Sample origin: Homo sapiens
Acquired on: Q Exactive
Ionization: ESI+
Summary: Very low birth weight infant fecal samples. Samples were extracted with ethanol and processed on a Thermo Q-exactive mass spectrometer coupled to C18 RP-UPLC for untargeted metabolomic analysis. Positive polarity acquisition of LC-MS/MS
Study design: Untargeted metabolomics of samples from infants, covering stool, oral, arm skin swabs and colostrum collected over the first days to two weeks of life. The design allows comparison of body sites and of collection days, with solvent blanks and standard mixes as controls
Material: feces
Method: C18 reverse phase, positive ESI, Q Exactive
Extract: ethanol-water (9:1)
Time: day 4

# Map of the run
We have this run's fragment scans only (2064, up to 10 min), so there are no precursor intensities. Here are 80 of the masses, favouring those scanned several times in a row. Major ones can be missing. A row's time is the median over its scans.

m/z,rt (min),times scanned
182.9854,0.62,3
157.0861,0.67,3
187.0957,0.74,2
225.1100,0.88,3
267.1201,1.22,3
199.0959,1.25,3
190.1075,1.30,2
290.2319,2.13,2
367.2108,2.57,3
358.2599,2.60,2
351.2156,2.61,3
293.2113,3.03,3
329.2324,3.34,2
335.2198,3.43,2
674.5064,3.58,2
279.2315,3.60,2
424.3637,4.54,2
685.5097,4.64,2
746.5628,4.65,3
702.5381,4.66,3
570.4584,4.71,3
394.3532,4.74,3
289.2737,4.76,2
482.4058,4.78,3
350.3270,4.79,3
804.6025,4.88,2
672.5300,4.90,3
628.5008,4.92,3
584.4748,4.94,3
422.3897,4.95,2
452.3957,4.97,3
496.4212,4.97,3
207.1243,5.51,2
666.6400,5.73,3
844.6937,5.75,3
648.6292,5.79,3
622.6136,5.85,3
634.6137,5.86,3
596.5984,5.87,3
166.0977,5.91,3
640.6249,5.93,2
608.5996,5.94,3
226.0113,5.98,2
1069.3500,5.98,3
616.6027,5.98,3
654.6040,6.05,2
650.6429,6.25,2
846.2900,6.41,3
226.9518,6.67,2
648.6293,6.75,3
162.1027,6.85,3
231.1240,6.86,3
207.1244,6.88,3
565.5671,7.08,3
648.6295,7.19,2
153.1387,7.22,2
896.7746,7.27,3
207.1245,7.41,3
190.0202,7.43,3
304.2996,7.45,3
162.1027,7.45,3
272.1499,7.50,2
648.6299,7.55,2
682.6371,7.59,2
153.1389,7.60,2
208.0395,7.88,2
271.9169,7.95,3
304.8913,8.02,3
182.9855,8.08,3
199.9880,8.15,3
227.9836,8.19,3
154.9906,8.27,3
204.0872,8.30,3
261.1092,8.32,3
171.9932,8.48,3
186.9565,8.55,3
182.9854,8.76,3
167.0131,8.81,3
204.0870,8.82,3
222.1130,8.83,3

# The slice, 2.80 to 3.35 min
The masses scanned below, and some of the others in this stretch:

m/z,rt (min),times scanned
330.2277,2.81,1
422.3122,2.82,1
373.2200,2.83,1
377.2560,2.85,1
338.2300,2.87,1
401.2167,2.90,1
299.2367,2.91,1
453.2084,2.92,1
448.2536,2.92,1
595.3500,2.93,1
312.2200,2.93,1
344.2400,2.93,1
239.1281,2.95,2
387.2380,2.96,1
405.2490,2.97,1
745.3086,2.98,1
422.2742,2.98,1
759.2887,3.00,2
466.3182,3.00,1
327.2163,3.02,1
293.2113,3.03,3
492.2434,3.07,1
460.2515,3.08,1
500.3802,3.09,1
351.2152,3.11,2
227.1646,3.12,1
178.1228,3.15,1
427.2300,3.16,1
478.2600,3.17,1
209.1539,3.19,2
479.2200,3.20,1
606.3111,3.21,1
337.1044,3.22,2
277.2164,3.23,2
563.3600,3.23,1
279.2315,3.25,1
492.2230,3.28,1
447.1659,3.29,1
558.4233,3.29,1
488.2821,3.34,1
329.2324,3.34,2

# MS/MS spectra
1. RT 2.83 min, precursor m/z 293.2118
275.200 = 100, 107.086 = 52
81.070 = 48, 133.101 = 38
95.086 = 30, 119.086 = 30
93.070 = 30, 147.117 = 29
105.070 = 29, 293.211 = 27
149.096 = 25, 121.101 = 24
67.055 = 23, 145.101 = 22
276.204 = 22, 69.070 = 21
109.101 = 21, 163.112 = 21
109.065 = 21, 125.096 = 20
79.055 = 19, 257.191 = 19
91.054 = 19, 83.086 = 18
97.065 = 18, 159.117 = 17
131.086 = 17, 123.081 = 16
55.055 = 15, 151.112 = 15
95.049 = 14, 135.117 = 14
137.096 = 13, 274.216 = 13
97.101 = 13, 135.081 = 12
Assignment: The ion is C18H29O3+. Estimated probability 1.00. Class: Fatty Acyls.
Fragment ions: 293.211 = C18H29O3+ precursor; 275.200 = C18H27O2+ loss of H2O; 257.191 = C18H25O+ loss of 2 H2O; 163.112 = C11H15O+; 159.117 = C12H15+; 151.112 = C10H15O+; 149.096 = C10H13O+; 147.117 = C11H15+; 145.101 = C11H13+; 137.096 = C9H13O+; 135.117 = C10H15+; 135.081 = C9H11O+; 133.101 = C10H13+; 131.086 = C10H11+; 125.096 = C8H13O+; 123.081 = C8H11O+; 121.101 = C9H13+; 119.086 = C9H11+; 109.101 = C8H13+; 109.065 = C7H9O+; 107.086 = C8H11+; 105.070 = C8H9+; 97.101 = C7H13+; 97.065 = C6H9O+; 95.086 = C7H11+; 95.049 = C6H7O+; 93.070 = C7H9+; 91.054 = C7H7+; 83.086 = C6H11+; 81.070 = C6H9+; 79.055 = C6H7+; 69.070 = C5H9+; 67.055 = C5H7+; 55.055 = C4H7+

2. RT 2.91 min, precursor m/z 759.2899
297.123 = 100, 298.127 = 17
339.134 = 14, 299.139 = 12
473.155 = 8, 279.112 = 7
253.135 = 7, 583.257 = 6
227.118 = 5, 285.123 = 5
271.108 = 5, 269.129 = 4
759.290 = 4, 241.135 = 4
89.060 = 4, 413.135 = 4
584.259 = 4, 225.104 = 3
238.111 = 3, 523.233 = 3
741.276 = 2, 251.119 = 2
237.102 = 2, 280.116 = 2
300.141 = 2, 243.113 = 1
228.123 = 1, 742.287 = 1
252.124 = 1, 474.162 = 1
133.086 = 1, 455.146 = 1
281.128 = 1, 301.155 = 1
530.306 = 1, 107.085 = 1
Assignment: C39H43N4O12+; most likely C39H42N4O12 as [M+H]+. No structure assigned. Estimated probability 0.88.
Fragment ions: 759.290 = C39H43N4O12+ precursor; 583.257 = C33H35N4O6+; 339.134 = C19H19N2O4+; 299.139 = C17H19N2O3+; 297.123 = C17H17N2O3+; 285.123 = C16H17N2O3+; 279.112 = C17H15N2O2+; 271.108 = C15H15N2O3+; 269.129 = C16H17N2O2+; 253.135 = C16H17N2O+; 227.118 = C14H15N2O+

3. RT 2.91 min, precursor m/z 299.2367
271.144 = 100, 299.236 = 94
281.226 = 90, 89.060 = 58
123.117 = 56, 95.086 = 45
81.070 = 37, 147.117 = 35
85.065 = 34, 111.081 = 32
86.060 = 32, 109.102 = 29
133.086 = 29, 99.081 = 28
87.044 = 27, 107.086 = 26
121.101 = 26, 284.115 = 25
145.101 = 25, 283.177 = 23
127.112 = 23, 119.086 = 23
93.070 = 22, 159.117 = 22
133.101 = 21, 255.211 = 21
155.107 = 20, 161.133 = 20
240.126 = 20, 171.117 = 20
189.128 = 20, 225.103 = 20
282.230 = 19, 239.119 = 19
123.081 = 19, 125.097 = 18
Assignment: Ion formula probably C21H31O+. Estimated probability 0.86.
Fragment ions: 299.236 = C21H31O+ precursor; 281.226 = C21H29+ loss of H2O; 255.211 = C19H27+ loss of C2H4O; 189.128 = C13H17O+; 171.117 = C13H15+; 161.133 = C12H17+; 159.117 = C12H15+; 147.117 = C11H15+; 145.101 = C11H13+; 133.101 = C10H13+; 127.112 = C8H15O+; 125.097 = C8H13O+; 123.117 = C9H15+; 123.081 = C8H11O+; 121.101 = C9H13+; 119.086 = C9H11+; 111.081 = C7H11O+; 109.102 = C8H13+; 107.086 = C8H11+; 99.081 = C6H11O+; 95.086 = C7H11+; 93.070 = C7H9+; 85.065 = C5H9O+; 81.070 = C6H9+

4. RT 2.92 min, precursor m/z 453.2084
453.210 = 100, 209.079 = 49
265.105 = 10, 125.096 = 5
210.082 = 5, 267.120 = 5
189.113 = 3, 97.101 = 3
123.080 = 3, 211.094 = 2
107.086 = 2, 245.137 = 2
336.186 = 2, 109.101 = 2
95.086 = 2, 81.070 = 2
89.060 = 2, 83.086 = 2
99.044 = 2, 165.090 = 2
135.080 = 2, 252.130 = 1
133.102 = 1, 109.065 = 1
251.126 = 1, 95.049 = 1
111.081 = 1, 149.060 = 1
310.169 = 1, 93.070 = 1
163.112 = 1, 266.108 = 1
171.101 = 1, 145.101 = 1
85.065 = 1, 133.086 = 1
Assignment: C21H34NaO9+; most likely C21H34O9 as [M+Na]+. No structure assigned. Estimated probability 0.88.
Fragment ions: 453.210 = C21H34NaO9+ precursor; 267.120 = C12H20NaO5+; 265.105 = C12H18NaO5+; 211.094 = C9H16NaO4+; 209.079 = C9H14NaO4+; 189.113 = C9H17O4+; 125.096 = C8H13O+; 123.080 = C8H11O+; 109.101 = C8H13+; 107.086 = C8H11+; 97.101 = C7H13+

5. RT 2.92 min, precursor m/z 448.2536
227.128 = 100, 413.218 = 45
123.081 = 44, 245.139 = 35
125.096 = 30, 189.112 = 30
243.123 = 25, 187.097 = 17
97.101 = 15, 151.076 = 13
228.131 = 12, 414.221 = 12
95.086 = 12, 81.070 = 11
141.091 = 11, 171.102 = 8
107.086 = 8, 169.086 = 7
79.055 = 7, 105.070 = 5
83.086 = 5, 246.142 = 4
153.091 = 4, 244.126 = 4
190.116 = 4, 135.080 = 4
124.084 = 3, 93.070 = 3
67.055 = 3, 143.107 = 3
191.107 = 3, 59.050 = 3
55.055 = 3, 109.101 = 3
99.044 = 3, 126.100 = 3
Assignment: Appears at about the same time as scan 4, and the two masses fit one molecule, C21H34O9, as [M+Na]+ there and [M+NH4]+ here. So this ion is probably C21H38NO9+.
Fragment ions: 413.218 = C21H33O8+ loss of H2O + NH3; 245.139 = C12H21O5+; 243.123 = C12H19O5+; 227.128 = C12H19O4+; 189.112 = C9H17O4+; 187.097 = C9H15O4+; 171.102 = C9H15O3+; 169.086 = C9H13O3+; 151.076 = C9H11O2+; 141.091 = C8H13O2+; 125.096 = C8H13O+; 123.081 = C8H11O+; 107.086 = C8H11+; 105.070 = C8H9+; 97.101 = C7H13+; 95.086 = C7H11+; 83.086 = C6H11+; 81.070 = C6H9+; 79.055 = C6H7+

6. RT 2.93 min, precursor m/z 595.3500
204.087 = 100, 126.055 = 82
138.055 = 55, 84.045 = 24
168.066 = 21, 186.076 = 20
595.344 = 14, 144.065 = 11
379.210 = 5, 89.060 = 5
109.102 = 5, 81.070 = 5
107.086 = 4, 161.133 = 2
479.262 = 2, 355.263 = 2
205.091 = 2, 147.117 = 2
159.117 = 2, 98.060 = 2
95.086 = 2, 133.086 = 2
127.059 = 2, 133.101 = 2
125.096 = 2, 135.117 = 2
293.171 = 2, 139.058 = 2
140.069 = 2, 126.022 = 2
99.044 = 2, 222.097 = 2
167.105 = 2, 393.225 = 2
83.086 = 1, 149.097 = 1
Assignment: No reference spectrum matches. No formula scored well. Small ions: 144.065 C6H10NO3+, 84.045 C4H6NO+.

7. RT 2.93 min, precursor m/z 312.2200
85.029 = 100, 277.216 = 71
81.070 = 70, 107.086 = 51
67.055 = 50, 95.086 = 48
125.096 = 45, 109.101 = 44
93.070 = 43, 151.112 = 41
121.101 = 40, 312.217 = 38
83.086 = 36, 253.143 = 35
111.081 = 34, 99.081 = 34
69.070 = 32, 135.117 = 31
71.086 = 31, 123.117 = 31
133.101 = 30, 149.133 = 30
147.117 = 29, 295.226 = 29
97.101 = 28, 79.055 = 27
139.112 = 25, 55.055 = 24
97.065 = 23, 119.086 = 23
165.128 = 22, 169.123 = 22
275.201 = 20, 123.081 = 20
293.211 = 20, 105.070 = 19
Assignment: Ion formula probably C17H30NO4+. Estimated probability 0.72.
Fragment ions: 312.217 = C17H30NO4+ precursor; 253.143 = C14H21O4+ loss of C3H9N; 169.123 = C10H17O2+; 165.128 = C11H17O+; 151.112 = C10H15O+; 149.133 = C11H17+; 147.117 = C11H15+; 139.112 = C9H15O+; 135.117 = C10H15+; 133.101 = C10H13+; 125.096 = C8H13O+; 123.117 = C9H15+; 123.081 = C8H11O+; 121.101 = C9H13+; 119.086 = C9H11+; 111.081 = C7H11O+; 109.101 = C8H13+; 107.086 = C8H11+; 105.070 = C8H9+; 99.081 = C6H11O+; 97.101 = C7H13+; 97.065 = C6H9O+; 95.086 = C7H11+; 93.070 = C7H9+; 85.029 = C4H5O2+; 83.086 = C6H11+; 81.070 = C6H9+; 79.055 = C6H7+; 71.086 = C5H11+; 69.070 = C5H9+; 67.055 = C5H7+; 55.055 = C4H7+

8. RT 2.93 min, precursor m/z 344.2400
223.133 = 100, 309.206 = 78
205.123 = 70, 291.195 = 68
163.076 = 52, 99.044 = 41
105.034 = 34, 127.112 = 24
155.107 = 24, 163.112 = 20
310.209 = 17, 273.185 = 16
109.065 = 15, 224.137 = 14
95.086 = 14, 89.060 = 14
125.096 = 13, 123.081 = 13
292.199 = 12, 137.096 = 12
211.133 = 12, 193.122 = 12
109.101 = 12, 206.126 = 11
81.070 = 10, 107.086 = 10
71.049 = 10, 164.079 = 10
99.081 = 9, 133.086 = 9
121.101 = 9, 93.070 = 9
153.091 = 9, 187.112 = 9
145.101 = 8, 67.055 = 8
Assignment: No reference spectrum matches. No formula scored well. Small ions: 145.101 C11H13+, 121.101 C9H13+, 109.101 C8H13+, 107.086 C8H11+, 95.086 C7H11+, 93.070 C7H9+, 89.060 C4H9O2+, 81.070 C6H9+, 67.055 C5H7+.

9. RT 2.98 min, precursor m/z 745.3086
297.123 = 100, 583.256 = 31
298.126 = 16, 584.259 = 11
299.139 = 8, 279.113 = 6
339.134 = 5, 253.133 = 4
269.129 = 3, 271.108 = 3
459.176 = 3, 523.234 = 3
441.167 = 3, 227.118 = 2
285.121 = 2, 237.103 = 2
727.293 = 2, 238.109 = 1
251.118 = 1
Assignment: Ion formula probably C39H45N4O11+. Estimated probability 0.66.
Fragment ions: 583.256 = C33H35N4O6+; 339.134 = C19H19N2O4+; 299.139 = C17H19N2O3+; 297.123 = C17H17N2O3+; 279.113 = C17H15N2O2+; 253.133 = C16H17N2O+

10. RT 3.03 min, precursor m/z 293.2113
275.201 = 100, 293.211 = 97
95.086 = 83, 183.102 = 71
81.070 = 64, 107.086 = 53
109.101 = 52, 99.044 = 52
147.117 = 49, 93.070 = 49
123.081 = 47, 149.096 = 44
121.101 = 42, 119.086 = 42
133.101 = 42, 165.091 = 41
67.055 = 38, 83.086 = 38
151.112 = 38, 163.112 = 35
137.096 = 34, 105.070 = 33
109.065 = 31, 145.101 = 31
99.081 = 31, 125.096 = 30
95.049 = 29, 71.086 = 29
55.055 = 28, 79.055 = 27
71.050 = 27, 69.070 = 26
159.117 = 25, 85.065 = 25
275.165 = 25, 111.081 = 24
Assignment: The ion is C18H29O3+. Estimated probability 1.00.
Fragment ions: 293.211 = C18H29O3+ precursor; 275.201 = C18H27O2+ loss of H2O; 183.102 = C10H15O3+; 165.091 = C10H13O2+; 163.112 = C11H15O+; 159.117 = C12H15+; 151.112 = C10H15O+; 149.096 = C10H13O+; 147.117 = C11H15+; 145.101 = C11H13+; 137.096 = C9H13O+; 133.101 = C10H13+; 125.096 = C8H13O+; 123.081 = C8H11O+; 121.101 = C9H13+; 119.086 = C9H11+; 111.081 = C7H11O+; 109.101 = C8H13+; 109.065 = C7H9O+; 107.086 = C8H11+; 105.070 = C8H9+; 99.081 = C6H11O+; 99.044 = C5H7O2+; 95.086 = C7H11+; 95.049 = C6H7O+; 93.070 = C7H9+; 85.065 = C5H9O+; 83.086 = C6H11+; 81.070 = C6H9+; 79.055 = C6H7+; 71.086 = C5H11+; 71.050 = C4H7O+; 69.070 = C5H9+; 67.055 = C5H7+; 55.055 = C4H7+

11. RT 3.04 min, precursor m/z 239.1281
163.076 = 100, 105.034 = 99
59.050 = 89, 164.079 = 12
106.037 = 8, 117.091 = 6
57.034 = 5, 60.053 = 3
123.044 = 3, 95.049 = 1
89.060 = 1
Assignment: C13H19O4+; most likely C13H18O4 as [M+H]+. No structure assigned. Estimated probability 0.99.
Candidates for C13H18O4 [M+H]+, with the chance of each: 1-(1-hydroxypropan-2-yloxy)propan-2-yl benzoate, CC(CO)OCC(C)OC(=O)c1ccccc1 0.05; 3-(3-hydroxypropoxy)propyl benzoate, O=C(OCCCOCCCO)c1ccccc1 0.04; 1-(2-hydroxypropoxy)propan-2-yl benzoate, CC(O)COCC(C)OC(=O)c1ccccc1 0.03; none of these 0.88
Fragment ions: 163.076 = C10H11O2+ loss of C3H8O2; 117.091 = C6H13O2+; 105.034 = C7H5O+; 59.050 = C3H7O+; 57.034 = C3H5O+

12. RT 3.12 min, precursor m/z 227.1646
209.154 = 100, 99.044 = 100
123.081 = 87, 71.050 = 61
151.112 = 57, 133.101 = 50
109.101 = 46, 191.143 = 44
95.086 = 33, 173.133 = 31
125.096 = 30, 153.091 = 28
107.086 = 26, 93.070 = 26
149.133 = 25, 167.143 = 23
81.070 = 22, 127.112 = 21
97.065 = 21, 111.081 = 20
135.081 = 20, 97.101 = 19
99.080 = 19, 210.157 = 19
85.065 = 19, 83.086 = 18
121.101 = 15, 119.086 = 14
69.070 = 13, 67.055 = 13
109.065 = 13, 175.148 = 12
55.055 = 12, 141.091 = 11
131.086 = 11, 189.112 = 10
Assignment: C13H23O3+; most likely C13H22O3 as [M+H]+. No structure assigned. Estimated probability 0.93.
Candidates for C13H22O3 [M+H]+, with the chance of each: 6,6-dimethyl-2,5,10-undecanetrione, CC(=O)CCCC(C)(C)C(=O)CCC(C)=O 0.17; none of these 0.83
Fragment ions: 209.154 = C13H21O2+ loss of H2O; 191.143 = C13H19O+ loss of 2 H2O; 173.133 = C13H17+ loss of 3 H2O; 167.143 = C11H19O+ loss of C2H4O2; 153.091 = C9H13O2+ loss of C4H10O; 151.112 = C10H15O+ loss of C3H8O2; 149.133 = C11H17+ loss of C2H6O3; 141.091 = C8H13O2+ loss of C5H10O; 133.101 = C10H13+; 131.086 = C10H11+; 127.112 = C8H15O+; 125.096 = C8H13O+; 123.081 = C8H11O+; 121.101 = C9H13+; 119.086 = C9H11+; 111.081 = C7H11O+; 109.101 = C8H13+; 109.065 = C7H9O+; 107.086 = C8H11+; 99.080 = C6H11O+; 99.044 = C5H7O2+; 97.101 = C7H13+; 97.065 = C6H9O+; 95.086 = C7H11+; 93.070 = C7H9+; 85.065 = C5H9O+; 83.086 = C6H11+; 81.070 = C6H9+; 71.050 = C4H7O+; 69.070 = C5H9+; 67.055 = C5H7+; 55.055 = C4H7+

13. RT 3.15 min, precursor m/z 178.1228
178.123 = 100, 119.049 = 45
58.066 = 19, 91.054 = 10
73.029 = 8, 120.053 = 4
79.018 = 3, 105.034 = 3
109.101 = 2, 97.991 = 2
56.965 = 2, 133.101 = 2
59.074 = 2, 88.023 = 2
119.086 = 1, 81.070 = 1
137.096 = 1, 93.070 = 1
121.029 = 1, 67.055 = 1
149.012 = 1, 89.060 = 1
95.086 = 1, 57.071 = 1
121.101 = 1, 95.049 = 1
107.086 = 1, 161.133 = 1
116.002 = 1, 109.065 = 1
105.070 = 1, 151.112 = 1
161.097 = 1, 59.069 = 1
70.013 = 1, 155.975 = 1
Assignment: The ion is C11H16NO+. Estimated probability 1.00.
Candidates for C11H16NO [M]+, with the chance of each: (2-formylphenyl)methyl-trimethylazanium, C[N+](C)(C)Cc1ccccc1C=O 0.16; trimethyl(phenacyl)azanium, C[N+](C)(C)CC(=O)c1ccccc1 0.09; (3-formylphenyl)methyl-trimethylazanium, C[N+](C)(C)Cc1cccc(C=O)c1 0.06; none of these 0.69
Fragment ions: 178.123 = C11H16NO+ precursor; 133.101 = C10H13+ loss of CH3NO; 119.049 = C8H7O+ loss of C3H9N; 109.101 = C8H13+ loss of C3H3NO; 105.034 = C7H5O+ loss of C4H11N; 91.054 = C7H7+ loss of C4H9NO; 79.018 = C5H3O+ loss of C6H13N; 58.066 = C3H8N+

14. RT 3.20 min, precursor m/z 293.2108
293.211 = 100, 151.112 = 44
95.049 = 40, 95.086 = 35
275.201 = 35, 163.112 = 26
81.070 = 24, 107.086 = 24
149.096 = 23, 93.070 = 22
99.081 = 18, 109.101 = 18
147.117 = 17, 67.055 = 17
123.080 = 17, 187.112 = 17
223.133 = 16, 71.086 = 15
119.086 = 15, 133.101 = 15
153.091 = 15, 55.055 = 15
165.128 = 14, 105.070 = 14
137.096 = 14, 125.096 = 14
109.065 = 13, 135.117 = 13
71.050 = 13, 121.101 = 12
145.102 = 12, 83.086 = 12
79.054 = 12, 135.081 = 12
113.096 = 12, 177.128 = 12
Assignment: The ion is C18H29O3+. Estimated probability 1.00.
Fragment ions: 293.211 = C18H29O3+ precursor; 275.201 = C18H27O2+ loss of H2O; 223.133 = C13H19O3+ loss of C5H10; 177.128 = C12H17O+; 165.128 = C11H17O+; 163.112 = C11H15O+; 153.091 = C9H13O2+; 151.112 = C10H15O+; 149.096 = C10H13O+; 147.117 = C11H15+; 145.102 = C11H13+; 137.096 = C9H13O+; 135.117 = C10H15+; 135.081 = C9H11O+; 133.101 = C10H13+; 125.096 = C8H13O+; 123.080 = C8H11O+; 121.101 = C9H13+; 119.086 = C9H11+; 113.096 = C7H13O+; 109.101 = C8H13+; 109.065 = C7H9O+; 107.086 = C8H11+; 105.070 = C8H9+; 99.081 = C6H11O+; 95.086 = C7H11+; 95.049 = C6H7O+; 93.070 = C7H9+; 83.086 = C6H11+; 81.070 = C6H9+; 79.054 = C6H7+; 71.086 = C5H11+; 71.050 = C4H7O+; 67.055 = C5H7+; 55.055 = C4H7+

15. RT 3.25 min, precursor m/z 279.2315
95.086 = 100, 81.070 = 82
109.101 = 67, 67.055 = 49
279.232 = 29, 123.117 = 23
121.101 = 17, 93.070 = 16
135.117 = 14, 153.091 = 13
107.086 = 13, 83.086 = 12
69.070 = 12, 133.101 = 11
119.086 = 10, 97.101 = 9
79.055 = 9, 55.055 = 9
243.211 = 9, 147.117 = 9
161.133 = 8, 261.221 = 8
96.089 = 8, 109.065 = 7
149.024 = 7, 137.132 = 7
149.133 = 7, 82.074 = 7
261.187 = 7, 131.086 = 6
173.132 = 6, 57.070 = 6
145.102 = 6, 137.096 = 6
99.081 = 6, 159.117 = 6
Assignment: The ion is C18H31O2+. Estimated probability 1.00. Class: Fatty Acyls.
Fragment ions: 279.232 = C18H31O2+ precursor; 261.221 = C18H29O+ loss of H2O; 243.211 = C18H27+ loss of 2 H2O; 161.133 = C12H17+; 153.091 = C9H13O2+; 149.133 = C11H17+; 147.117 = C11H15+; 145.102 = C11H13+; 137.132 = C10H17+; 137.096 = C9H13O+; 135.117 = C10H15+; 133.101 = C10H13+; 131.086 = C10H11+; 123.117 = C9H15+; 121.101 = C9H13+; 119.086 = C9H11+; 109.101 = C8H13+; 109.065 = C7H9O+; 107.086 = C8H11+; 99.081 = C6H11O+; 97.101 = C7H13+; 95.086 = C7H11+; 93.070 = C7H9+; 83.086 = C6H11+; 81.070 = C6H9+; 79.055 = C6H7+; 69.070 = C5H9+; 67.055 = C5H7+; 57.070 = C4H9+; 55.055 = C4H7+

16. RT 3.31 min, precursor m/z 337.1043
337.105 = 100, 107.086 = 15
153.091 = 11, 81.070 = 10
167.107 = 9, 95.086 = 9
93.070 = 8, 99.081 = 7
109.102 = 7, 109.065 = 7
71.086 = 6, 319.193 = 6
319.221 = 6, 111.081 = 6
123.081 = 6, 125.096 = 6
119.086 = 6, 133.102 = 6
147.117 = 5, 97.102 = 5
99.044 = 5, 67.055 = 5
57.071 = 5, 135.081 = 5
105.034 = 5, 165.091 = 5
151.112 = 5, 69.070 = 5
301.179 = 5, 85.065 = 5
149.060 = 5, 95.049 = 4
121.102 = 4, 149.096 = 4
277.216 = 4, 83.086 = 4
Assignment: Ion formula probably C18H18NaO5+. Estimated probability 0.59.
Fragment ions: 337.105 = C18H18NaO5+ precursor; 167.107 = C10H15O2+; 165.091 = C10H13O2+; 153.091 = C9H13O2+; 151.112 = C10H15O+; 149.096 = C10H13O+; 149.060 = C9H9O2+; 147.117 = C11H15+; 135.081 = C9H11O+; 133.102 = C10H13+; 125.096 = C8H13O+; 123.081 = C8H11O+; 121.102 = C9H13+; 119.086 = C9H11+; 111.081 = C7H11O+; 109.102 = C8H13+; 109.065 = C7H9O+; 107.086 = C8H11+; 105.034 = C7H5O+; 99.081 = C6H11O+; 99.044 = C5H7O2+; 97.102 = C7H13+; 95.086 = C7H11+; 95.049 = C6H7O+; 93.070 = C7H9+; 85.065 = C5H9O+; 83.086 = C6H11+; 81.070 = C6H9+; 71.086 = C5H11+; 69.070 = C5H9+; 67.055 = C5H7+; 57.071 = C4H9+

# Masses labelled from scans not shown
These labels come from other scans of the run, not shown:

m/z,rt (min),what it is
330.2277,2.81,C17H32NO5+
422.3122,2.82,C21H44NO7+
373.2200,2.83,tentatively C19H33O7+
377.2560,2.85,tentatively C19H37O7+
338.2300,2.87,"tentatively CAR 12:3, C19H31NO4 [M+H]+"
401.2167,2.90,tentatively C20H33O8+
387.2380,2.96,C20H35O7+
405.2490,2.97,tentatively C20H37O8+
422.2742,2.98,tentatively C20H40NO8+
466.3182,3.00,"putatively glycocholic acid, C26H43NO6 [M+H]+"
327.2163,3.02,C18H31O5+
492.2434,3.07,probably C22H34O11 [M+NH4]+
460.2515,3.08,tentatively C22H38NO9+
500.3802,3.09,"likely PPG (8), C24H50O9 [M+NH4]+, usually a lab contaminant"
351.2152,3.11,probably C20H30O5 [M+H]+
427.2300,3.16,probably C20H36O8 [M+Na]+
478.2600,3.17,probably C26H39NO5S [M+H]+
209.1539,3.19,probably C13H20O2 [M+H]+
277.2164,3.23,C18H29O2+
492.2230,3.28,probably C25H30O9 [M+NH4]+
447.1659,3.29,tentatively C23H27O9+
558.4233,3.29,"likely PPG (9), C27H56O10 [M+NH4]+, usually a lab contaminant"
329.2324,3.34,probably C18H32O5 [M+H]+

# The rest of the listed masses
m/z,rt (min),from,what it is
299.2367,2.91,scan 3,tentatively C21H31O+
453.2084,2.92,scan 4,probably C21H34O9 [M+Na]+
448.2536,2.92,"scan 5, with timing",probably [M+NH4]+ of the molecule that gives 453.2084 (C21H34O9)
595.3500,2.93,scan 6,not assigned
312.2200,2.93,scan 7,tentatively C17H30NO4+
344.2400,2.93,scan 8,not assigned
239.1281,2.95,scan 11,probably C13H18O4 [M+H]+
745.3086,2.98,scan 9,tentatively C39H45N4O11+
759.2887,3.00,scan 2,probably C39H42N4O12 [M+H]+
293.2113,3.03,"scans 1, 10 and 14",C18H29O3+
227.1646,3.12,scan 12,probably C13H22O3 [M+H]+
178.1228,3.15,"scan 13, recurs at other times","C11H16NO+ (perhaps background, or a peak's tail)"
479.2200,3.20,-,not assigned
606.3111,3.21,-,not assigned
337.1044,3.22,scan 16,tentatively C18H18NaO5+
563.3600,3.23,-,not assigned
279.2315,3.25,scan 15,C18H31O2+
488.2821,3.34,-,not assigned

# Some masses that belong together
- At 2.92 min, 2 masses probably come from one molecule, C21H34O9: 453.2084 [M+Na]+ and 448.2536 [M+NH4]+.